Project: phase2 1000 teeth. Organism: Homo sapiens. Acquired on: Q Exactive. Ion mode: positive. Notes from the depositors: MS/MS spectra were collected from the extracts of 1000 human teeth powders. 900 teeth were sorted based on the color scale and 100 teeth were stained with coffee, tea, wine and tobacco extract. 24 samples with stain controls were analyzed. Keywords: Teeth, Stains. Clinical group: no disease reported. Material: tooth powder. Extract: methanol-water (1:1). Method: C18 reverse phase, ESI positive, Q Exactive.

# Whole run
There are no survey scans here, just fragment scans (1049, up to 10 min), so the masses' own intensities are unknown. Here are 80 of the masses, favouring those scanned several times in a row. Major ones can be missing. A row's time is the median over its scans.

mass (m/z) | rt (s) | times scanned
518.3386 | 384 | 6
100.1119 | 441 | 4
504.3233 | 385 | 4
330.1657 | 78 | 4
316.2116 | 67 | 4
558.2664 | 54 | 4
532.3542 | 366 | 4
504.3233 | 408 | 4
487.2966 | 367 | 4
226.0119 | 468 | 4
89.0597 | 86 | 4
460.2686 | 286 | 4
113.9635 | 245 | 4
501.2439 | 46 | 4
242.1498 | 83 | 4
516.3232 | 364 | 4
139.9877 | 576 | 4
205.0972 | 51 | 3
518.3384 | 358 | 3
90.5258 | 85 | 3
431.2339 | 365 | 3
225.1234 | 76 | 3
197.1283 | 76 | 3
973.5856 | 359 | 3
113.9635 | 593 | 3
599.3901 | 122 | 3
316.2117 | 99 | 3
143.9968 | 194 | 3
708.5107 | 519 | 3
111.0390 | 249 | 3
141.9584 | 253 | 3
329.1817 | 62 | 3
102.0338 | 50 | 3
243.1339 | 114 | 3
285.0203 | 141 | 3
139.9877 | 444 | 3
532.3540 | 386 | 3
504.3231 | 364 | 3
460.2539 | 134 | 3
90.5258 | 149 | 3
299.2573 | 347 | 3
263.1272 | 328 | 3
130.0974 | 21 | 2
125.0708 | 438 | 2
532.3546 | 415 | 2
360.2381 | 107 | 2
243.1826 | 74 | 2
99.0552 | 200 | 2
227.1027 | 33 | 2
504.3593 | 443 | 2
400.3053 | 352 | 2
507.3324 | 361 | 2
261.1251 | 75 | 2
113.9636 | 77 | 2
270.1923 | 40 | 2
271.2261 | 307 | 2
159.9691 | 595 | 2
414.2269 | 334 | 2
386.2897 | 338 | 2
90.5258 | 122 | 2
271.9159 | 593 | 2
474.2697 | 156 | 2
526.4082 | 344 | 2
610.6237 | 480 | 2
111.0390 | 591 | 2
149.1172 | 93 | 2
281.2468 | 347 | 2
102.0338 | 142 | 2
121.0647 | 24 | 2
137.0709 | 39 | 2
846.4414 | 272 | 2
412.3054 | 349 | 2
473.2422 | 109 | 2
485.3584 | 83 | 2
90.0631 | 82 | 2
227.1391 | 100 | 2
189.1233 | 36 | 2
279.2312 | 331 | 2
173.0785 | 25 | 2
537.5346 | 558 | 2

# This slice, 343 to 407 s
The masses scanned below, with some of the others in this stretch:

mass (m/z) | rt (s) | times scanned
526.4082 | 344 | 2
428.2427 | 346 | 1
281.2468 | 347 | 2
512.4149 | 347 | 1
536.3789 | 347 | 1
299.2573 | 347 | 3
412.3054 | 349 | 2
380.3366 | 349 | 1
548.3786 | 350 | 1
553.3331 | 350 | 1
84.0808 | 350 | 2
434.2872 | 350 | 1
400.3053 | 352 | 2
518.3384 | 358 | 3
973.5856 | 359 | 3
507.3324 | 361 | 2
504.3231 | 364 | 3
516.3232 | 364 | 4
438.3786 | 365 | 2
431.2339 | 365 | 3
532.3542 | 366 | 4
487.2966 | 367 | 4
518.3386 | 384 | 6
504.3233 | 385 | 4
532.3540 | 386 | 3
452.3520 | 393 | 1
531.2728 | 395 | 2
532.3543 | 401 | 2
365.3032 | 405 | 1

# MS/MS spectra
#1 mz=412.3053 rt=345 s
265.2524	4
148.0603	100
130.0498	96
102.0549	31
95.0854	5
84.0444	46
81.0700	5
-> Assigned ions: 148.0603 C5H10NO4+, 130.0498 C5H8NO3+, 84.0444 C4H6NO+. A weak lead: FA 18:1 amide of glutamic acid, C23H41NO5, [M+H]+.

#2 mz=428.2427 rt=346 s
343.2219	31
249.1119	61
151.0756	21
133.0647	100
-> Best ion formula, uncertain: C25H34NO5+.

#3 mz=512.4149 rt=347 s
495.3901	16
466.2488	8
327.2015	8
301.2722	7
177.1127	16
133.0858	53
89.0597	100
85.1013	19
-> Mass differences fit NH3 to 495.3901. [M+NH4]+ of C26H54O8; a weak lead is Dodecylheptaglycol, CCCCCCCCCCCCOCCOCCOCCOCCOCCOCCOCCO or something close to it. Class: Organooxygen compounds.

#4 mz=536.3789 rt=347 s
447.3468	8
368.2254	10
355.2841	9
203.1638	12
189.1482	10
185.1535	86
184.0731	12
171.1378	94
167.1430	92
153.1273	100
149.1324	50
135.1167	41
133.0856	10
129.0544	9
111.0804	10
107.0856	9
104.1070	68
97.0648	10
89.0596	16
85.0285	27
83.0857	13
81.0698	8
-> Ion formula C27H54NO9+; adduct and structure open.

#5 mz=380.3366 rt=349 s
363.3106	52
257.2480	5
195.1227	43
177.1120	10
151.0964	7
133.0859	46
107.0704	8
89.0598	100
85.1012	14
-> Mass differences fit NH3 to 363.3106. Fragment formulas: 363.3106 C20H43O5+, 195.1227 C8H19O5+, 107.0704 C4H11O3+, 85.1012 C6H13+. Likely 3,6,9,12-Tetraoxatetracosan-1-ol, CCCCCCCCCCCCOCCOCCOCCOCCO or a close isomer (C20H42O5, [M+NH4]+).

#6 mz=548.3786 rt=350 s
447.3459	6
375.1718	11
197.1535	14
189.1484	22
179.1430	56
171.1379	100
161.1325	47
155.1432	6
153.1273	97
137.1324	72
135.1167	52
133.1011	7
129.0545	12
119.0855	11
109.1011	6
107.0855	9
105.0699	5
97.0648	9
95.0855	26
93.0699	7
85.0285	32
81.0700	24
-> Peaks explained: 179.1430 C12H19O+, 171.1379 C10H19O2+, 153.1273 C10H17O+, 137.1324 C10H17+. Likely formula C28H50O9 ([M+NH4]+, ion C28H54NO9+).
Chance of each structure for C28H50O9 [M+NH4]+:
  CCCCCCC=CCC(CC(=O)OC(CCCCCCC)CC(=O)O)OC1OC(C)C(O)C(O)C1O: 0.29
  CCCCCCC=CCC(CC(=O)O)OC(=O)CC(CCCCCCC)OC1OC(C)C(O)C(O)C1O (in silico): 0.04
  none of these: 0.67

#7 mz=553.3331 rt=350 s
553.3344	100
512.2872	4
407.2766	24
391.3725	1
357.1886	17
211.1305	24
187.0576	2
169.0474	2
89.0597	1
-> Appears at about the same time as scan 6, and together they fit one molecule, C28H50O9, as [M+NH4]+ there and [M+Na]+ here. That would make the ion C28H50NaO9+.
Chance of each structure for C28H50O9 [M+Na]+:
  CCCCCCC=CCC(CC(=O)OC(CCCCCCC)CC(=O)O)OC1OC(C)C(O)C(O)C1O: 0.12
  CCCCCCCC=CC(CC(=O)O)OC(=O)CC(CCCCCCC)OC1OC(C)C(O)C(O)C1O (in silico): 0.11
  none of these: 0.77

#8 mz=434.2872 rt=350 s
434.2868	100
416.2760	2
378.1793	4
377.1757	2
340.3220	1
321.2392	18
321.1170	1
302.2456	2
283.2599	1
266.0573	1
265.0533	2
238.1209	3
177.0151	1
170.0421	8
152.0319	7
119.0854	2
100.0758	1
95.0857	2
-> Comes out with scan 1, and the two masses fit one molecule, C23H41NO5, as [M+H]+ there and [M+Na]+ here. That would make the ion C23H41NNaO5+.

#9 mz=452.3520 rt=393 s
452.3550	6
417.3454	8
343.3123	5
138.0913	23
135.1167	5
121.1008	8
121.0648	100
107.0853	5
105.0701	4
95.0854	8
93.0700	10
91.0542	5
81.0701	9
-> Likely formula C30H45NO2 ([M+H]+, ion C30H46NO2+).

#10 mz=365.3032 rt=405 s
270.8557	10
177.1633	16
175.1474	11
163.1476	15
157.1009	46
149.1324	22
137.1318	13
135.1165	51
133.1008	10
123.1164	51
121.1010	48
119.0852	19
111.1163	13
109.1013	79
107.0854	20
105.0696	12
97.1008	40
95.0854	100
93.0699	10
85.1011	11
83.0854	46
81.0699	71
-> Ion formula C23H41O3+; adduct and structure open.

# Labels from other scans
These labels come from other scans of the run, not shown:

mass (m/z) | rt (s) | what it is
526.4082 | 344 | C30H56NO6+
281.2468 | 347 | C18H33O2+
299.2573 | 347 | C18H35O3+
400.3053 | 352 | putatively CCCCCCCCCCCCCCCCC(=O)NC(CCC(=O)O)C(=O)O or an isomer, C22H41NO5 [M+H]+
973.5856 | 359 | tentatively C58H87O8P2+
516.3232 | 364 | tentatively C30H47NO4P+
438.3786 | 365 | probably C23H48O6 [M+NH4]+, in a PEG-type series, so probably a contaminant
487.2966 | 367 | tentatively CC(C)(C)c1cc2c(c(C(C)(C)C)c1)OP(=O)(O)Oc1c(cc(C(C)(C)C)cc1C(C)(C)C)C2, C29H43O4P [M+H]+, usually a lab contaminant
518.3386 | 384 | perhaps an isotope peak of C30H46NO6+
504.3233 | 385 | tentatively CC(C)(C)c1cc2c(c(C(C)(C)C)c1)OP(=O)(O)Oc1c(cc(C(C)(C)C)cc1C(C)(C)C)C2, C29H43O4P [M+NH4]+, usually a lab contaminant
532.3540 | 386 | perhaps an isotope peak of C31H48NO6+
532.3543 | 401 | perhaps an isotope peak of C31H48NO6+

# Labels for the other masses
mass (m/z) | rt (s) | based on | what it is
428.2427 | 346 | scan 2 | tentatively C25H34NO5+
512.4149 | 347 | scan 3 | tentatively Dodecylheptaglycol or an isomer, C26H54O8 [M+NH4]+, usually a lab contaminant
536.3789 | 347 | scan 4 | C27H54NO9+
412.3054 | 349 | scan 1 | tentatively FA 18:1 amide of glutamic acid, C23H41NO5 [M+H]+
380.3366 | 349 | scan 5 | likely 3,6,9,12-Tetraoxatetracosan-1-ol or an isomer, C20H42O5 [M+NH4]+, usually a lab contaminant
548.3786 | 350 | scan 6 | probably C28H50O9 [M+NH4]+
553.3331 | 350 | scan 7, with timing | probably [M+Na]+ of the molecule that gives 548.3786 (C28H50O9)
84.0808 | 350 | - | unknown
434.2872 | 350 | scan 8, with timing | probably [M+Na]+ of the molecule that gives 412.3054 (tentatively FA 18:1 amide of glutamic acid)
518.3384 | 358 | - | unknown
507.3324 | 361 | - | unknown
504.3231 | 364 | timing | probably [M+NH4]+ of the molecule that gives 487.2966 (C29H43O4P), usually a lab contaminant
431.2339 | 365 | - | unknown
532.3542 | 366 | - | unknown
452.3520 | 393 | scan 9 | probably C30H45NO2 [M+H]+
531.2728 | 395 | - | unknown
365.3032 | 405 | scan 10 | C23H41O3+

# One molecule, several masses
- At 349 s, 2 masses probably come from one molecule, tentatively FA 18:1 amide of glutamic acid (C23H41NO5): 412.3054 [M+H]+ and 434.2872 [M+Na]+.
- At 350 s, 2 masses probably come from one molecule, C28H50O9: 548.3786 [M+NH4]+ and 553.3331 [M+Na]+.
- At 367 s, 2 masses probably come from one molecule, tentatively CC(C)(C)c1cc2c(c(C(C)(C)C)c1)OP(=O)(O)Oc1c(cc(C(C)(C)C)cc1C(C)(C)C)C2 (C29H43O4P), usually a lab contaminant: 487.2966 [M+H]+ and 504.3231 [M+NH4]+.